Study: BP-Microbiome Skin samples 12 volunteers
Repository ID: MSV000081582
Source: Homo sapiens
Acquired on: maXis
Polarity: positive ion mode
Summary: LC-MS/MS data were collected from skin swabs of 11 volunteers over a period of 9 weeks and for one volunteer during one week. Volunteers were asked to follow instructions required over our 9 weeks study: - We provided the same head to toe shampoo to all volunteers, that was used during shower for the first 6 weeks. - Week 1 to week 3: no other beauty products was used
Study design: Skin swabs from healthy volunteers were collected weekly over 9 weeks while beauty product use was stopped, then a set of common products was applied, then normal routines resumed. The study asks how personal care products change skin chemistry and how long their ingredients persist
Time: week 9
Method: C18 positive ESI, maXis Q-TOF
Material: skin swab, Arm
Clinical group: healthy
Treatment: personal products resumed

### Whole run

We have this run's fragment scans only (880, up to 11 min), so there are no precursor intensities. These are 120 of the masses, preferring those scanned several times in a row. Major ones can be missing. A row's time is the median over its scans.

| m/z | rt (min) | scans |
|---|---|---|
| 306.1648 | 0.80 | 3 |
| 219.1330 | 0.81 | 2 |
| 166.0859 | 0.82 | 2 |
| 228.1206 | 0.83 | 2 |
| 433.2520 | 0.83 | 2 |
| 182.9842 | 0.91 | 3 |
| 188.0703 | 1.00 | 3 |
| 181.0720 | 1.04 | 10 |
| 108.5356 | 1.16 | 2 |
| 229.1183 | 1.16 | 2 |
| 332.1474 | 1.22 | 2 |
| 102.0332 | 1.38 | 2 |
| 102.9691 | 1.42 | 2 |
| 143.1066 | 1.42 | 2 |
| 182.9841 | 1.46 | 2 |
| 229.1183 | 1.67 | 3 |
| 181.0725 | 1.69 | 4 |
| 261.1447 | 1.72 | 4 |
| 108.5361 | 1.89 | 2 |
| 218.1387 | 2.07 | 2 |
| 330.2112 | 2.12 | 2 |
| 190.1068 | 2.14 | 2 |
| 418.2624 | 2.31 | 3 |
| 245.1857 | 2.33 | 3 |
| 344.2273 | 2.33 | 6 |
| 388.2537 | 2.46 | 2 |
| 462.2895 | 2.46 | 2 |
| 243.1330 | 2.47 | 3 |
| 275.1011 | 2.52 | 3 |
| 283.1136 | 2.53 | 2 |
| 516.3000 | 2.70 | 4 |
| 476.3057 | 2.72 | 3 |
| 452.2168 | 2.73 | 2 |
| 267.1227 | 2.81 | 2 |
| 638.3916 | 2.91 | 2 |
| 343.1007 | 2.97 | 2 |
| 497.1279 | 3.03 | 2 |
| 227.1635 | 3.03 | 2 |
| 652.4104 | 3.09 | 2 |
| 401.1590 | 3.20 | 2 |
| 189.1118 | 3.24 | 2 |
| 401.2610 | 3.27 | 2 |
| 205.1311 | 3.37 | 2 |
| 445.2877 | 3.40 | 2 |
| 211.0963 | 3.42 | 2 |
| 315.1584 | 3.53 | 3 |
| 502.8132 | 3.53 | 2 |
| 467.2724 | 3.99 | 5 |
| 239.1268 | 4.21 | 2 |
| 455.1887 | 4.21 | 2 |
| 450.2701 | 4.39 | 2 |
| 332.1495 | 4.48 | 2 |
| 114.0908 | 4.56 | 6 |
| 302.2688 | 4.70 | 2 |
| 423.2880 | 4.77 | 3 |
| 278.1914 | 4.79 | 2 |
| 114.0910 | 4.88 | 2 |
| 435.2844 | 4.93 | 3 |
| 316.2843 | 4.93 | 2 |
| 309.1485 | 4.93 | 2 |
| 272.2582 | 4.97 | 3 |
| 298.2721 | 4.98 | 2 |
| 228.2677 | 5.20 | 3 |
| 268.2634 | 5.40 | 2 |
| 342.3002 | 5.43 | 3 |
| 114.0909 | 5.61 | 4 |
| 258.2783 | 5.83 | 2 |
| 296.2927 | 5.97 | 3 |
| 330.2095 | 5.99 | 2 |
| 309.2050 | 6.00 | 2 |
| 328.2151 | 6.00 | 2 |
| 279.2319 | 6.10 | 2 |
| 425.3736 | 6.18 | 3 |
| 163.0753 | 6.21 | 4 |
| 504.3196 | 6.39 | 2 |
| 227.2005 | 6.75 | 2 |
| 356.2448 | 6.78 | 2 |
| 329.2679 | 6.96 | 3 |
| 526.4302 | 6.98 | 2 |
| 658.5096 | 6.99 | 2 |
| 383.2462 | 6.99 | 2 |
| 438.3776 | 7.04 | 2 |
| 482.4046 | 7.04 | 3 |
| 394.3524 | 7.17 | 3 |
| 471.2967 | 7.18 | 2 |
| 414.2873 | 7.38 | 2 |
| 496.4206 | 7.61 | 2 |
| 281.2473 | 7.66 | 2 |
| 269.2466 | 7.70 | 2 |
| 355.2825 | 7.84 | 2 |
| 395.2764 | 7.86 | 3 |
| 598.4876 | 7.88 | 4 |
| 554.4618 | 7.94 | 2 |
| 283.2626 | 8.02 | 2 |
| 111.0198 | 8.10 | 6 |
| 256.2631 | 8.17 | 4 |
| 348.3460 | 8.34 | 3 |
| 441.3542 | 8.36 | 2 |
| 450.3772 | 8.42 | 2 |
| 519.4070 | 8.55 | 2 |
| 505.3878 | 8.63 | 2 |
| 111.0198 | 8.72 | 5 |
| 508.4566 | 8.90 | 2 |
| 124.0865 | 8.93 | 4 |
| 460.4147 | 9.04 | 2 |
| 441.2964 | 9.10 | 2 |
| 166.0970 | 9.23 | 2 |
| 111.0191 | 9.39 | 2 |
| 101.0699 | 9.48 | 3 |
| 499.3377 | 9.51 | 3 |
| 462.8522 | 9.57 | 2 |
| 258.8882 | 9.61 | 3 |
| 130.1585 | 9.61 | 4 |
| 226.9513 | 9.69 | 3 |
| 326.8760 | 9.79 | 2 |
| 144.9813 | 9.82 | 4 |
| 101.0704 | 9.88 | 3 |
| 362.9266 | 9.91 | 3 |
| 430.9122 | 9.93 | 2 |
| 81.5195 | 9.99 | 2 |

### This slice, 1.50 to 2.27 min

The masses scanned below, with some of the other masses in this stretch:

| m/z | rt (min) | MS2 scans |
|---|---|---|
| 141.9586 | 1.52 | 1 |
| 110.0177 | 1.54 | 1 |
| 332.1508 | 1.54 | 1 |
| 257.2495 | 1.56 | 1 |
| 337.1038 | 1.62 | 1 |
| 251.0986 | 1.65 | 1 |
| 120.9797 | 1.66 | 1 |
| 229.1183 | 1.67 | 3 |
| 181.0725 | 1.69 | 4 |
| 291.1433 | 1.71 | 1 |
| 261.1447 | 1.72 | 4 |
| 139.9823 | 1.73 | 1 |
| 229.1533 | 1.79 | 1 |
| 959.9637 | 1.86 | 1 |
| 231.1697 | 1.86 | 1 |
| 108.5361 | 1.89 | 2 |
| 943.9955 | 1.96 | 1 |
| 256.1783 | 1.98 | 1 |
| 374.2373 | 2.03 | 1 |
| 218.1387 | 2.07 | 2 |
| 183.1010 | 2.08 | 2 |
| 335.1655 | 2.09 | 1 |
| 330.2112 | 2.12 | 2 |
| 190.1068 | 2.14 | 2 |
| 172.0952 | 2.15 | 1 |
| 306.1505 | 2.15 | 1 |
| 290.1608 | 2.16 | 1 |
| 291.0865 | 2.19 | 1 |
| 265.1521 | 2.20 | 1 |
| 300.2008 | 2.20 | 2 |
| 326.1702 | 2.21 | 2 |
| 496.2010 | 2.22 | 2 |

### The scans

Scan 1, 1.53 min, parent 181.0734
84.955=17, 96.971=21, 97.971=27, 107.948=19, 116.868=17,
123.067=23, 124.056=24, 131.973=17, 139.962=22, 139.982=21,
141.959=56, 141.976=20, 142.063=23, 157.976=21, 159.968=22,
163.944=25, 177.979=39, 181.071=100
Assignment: Reads as inorganic or metal-containing ion. This scan alone may not settle the call. Estimated probability 0.78.

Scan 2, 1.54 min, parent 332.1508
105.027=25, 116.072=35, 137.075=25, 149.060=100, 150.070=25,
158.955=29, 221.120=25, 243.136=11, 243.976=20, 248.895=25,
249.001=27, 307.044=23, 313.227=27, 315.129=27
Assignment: Tentative composition C18H22NO5+. This scan alone may not settle the call. Some main peaks are unassigned, so the spectrum may be mixed.

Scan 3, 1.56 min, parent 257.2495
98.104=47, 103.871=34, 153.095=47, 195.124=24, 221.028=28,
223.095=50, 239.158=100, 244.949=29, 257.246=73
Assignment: Tentative composition C16H33O2+. This scan alone may not settle the call. Some main peaks are unassigned, so the spectrum may be mixed.

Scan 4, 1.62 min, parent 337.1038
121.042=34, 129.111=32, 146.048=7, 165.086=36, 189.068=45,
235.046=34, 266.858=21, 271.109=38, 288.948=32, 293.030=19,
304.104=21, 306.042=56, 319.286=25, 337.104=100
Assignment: Tentative composition C18H18NaO5+. Another ion of the same compound would help confirm this. Some main peaks are unassigned, so the spectrum may be mixed.

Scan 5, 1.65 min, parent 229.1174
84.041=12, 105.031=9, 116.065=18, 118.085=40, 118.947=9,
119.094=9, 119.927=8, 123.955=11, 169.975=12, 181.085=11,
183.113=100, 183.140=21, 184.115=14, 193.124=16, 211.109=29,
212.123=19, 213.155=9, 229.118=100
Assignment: Composition C10H17N2O4+; not identified further. This scan alone may not settle the call.

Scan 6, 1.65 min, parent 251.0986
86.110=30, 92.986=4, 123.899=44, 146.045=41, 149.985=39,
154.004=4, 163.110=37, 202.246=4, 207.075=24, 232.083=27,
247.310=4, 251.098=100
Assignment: Tentative composition C10H16N2NaO4+. Another ion of the same compound would help confirm this. Estimated probability 0.60.
Peak formulas, by exact mass: 146.045: C5H8NO4+ (C5H8NNa lost); 163.110: C9H16NaO+ (CN2O3 lost); 251.098: precursor

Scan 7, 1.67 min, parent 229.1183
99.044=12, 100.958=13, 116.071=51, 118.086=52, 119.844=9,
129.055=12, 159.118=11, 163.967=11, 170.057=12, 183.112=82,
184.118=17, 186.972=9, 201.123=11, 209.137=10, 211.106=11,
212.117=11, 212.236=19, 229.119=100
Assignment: C10H17N2O4+; most likely C10H16N2O4 as [M+H]+. No structure assigned. Estimated probability 0.87. Likely class: Carboxylic acids and derivatives.
Peak formulas, by exact mass: 99.044: C5H7O2+ (C5H10N2O2 lost); 116.071: C5H10NO2+ (C5H7NO2 lost); 118.086: C5H12NO2+ (C5H5NO2 lost); 129.055: C6H9O3+ (C4H8N2O lost); 183.112: C9H15N2O2+ (CH2O2 lost); 201.123: C9H17N2O3+ (CO lost); 211.106: C10H15N2O3+ (H2O lost); 229.119: precursor
Candidates for C10H16N2O4 [M+H]+, with the chance of each: Pyroglutamylvaline, CC(C)C(NC(=O)C1CCC(=O)N1)C(=O)O 39%; none of these 61%

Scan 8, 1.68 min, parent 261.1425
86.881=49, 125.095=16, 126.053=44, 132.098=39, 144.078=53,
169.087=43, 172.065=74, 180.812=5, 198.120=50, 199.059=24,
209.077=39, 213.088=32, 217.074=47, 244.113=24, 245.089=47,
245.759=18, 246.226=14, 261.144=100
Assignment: Composition C11H21N2O5+; not identified further. This scan alone may not settle the call.

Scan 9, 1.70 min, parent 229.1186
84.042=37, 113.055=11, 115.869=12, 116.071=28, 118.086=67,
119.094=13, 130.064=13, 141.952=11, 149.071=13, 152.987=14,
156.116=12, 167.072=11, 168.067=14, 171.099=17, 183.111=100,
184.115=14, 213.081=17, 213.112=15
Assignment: Small ions: 118.086 C5H12NO2+, 116.071 C5H10NO2+.

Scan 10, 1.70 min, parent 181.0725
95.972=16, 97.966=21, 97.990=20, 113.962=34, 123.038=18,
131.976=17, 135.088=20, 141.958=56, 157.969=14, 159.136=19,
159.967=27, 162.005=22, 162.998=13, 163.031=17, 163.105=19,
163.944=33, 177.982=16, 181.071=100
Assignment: Reads as inorganic or metal-containing ion. This scan alone may not settle the call. Estimated probability 0.76.

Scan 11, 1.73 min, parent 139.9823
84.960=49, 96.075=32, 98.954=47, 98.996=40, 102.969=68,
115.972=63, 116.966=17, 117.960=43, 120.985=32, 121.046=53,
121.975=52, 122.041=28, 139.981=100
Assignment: Reads as inorganic or metal-containing ion. This scan alone may not settle the call. Estimated probability 0.72.

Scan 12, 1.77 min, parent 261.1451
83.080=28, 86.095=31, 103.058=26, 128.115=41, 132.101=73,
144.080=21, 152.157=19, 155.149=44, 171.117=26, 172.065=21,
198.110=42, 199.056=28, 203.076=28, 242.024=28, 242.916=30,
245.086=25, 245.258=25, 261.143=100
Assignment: Tentative composition C11H21N2O5+. This scan alone may not settle the call. Some main peaks are unassigned, so the spectrum may be mixed.

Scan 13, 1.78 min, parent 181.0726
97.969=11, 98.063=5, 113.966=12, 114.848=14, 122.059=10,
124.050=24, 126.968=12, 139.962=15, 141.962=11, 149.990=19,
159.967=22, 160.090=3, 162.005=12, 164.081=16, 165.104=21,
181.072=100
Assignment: Reads as inorganic or metal-containing ion. This scan alone may not settle the call. Estimated probability 0.75.

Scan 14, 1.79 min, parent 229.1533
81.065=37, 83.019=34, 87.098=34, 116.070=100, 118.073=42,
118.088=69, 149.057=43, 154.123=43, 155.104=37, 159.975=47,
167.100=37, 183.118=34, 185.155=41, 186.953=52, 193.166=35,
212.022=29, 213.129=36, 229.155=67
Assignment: Tentative composition C11H21N2O3+. This scan alone may not settle the call.

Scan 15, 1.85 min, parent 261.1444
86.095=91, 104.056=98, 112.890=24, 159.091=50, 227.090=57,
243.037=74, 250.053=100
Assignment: Tentative composition C11H21N2O5+. This scan alone may not settle the call.

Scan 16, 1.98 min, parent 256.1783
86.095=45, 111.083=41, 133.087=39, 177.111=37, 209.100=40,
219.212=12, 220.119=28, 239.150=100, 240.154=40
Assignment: Neutral losses: NH3 to 239.150. Small ions: 86.095 C5H12N+. Commonly read as 86.095 (leucine or isoleucine immonium), though other structures fit.

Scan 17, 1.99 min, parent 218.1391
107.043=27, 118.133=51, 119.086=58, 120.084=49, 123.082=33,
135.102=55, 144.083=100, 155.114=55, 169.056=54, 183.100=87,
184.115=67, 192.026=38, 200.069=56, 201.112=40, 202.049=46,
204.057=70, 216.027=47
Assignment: Tentative composition C10H20NO4+. Some main peaks are unassigned, so the spectrum may be mixed.

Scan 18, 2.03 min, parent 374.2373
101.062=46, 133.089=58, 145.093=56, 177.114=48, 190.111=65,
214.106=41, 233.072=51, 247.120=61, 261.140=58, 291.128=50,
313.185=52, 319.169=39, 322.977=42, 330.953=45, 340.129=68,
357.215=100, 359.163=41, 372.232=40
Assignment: Tentative composition C15H36NO9+. This spectrum alone may not be enough to confirm it. Some main peaks are unassigned, so the spectrum may be mixed.

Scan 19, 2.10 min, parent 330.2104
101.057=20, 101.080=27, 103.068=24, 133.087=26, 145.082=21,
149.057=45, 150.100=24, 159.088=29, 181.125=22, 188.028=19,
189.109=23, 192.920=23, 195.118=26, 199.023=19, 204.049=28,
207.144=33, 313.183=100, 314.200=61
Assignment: Neutral losses: NH3 to 313.183.

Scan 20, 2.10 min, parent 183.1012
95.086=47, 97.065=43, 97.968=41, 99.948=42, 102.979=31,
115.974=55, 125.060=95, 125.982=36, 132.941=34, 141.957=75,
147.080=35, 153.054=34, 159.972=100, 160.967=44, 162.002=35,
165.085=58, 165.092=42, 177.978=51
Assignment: C10H15O3+; most likely C10H14O3 as [M+H]+. No structure assigned. Some main peaks are unassigned, so the spectrum may be mixed.

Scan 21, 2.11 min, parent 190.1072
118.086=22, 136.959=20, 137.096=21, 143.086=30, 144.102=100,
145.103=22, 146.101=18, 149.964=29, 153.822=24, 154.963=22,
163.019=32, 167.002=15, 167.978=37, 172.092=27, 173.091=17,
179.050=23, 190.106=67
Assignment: Composition C8H16NO4+; not identified further. Some main peaks are unassigned, so the spectrum may be mixed.

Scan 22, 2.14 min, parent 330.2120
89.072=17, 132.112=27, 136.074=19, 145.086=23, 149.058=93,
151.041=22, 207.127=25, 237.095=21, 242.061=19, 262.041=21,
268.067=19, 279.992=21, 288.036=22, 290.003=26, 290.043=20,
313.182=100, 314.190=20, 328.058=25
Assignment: Small ions: 132.112 C5H14N3O+, 89.072 C3H9N2O+.

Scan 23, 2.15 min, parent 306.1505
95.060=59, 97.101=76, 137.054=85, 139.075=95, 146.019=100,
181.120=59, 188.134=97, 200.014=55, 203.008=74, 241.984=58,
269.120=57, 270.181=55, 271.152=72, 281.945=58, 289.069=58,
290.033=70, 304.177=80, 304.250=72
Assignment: Small ions: 97.101 C7H13+, 95.060 C5H7N2+.

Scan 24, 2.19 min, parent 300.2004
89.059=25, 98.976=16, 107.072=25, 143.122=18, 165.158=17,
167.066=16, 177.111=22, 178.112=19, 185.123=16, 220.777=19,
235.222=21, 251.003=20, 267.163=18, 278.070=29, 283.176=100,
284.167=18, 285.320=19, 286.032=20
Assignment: Composition C12H30NO7+; not identified further. This scan alone may not settle the call. Some main peaks are unassigned, so the spectrum may be mixed.

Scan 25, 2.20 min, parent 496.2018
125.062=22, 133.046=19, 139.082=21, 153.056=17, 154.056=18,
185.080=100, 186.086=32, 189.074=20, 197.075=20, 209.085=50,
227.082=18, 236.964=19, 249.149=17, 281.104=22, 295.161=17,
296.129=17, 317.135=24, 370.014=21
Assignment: Tentative composition C20H34NO13+. This scan alone may not settle the call.

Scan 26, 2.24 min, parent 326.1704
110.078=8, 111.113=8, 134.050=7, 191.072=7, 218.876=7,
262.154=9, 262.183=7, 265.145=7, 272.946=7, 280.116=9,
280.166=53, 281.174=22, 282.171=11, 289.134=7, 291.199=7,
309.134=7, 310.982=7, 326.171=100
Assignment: Tentative composition C15H24N3O5+. This scan alone may not settle the call.

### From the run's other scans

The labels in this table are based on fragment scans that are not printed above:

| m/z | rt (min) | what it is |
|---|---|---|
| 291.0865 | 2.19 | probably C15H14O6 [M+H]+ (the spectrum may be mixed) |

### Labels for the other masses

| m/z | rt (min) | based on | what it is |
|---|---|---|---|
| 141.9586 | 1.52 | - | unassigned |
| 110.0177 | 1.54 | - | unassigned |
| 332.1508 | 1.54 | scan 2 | tentatively C18H22NO5+ (the spectrum may be mixed) |
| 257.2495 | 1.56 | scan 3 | tentatively C16H33O2+ (the spectrum may be mixed) |
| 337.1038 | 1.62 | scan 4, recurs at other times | tentatively C18H18NaO5+ (the spectrum may be mixed) (perhaps background, or a peak's tail) |
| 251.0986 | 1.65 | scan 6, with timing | probably [M+Na]+ of the molecule that gives 229.1183 (C10H16N2O4) |
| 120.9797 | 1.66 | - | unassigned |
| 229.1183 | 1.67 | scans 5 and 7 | probably C10H16N2O4 [M+H]+ |
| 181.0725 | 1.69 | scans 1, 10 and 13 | probably an inorganic or metal-containing ion |
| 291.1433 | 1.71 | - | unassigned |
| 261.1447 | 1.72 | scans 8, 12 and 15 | probably C11H21N2O5+ |
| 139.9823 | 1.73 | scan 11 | probably an inorganic or metal-containing ion |
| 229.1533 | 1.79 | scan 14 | tentatively C11H21N2O3+ |
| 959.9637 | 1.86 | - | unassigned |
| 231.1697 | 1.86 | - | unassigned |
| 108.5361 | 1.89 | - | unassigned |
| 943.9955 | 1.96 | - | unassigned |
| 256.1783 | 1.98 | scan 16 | unassigned |
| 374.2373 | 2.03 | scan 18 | tentatively C15H36NO9+ (the spectrum may be mixed), in a PEG-type series, so probably a contaminant |
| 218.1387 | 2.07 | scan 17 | tentatively C10H20NO4+ (the spectrum may be mixed) |
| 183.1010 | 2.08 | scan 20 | probably C10H14O3 [M+H]+ (the spectrum may be mixed) |
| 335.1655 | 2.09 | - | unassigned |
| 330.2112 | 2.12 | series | likely an ethoxylated polymer, one of a series with steps of C2H4O |
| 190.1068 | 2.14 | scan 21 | probably C8H16NO4+ (the spectrum may be mixed) |
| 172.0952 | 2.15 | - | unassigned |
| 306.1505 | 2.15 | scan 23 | unassigned |
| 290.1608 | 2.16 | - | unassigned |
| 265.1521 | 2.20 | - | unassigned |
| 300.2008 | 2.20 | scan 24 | probably C12H30NO7+ (the spectrum may be mixed), in a PEG-type series, so probably a contaminant |
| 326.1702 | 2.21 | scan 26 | tentatively C15H24N3O5+ |
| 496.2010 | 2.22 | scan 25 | tentatively C20H34NO13+ |

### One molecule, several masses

- At 1.67 min, 2 masses probably come from one molecule, C10H16N2O4: 229.1183 [M+H]+ and 251.0986 [M+Na]+.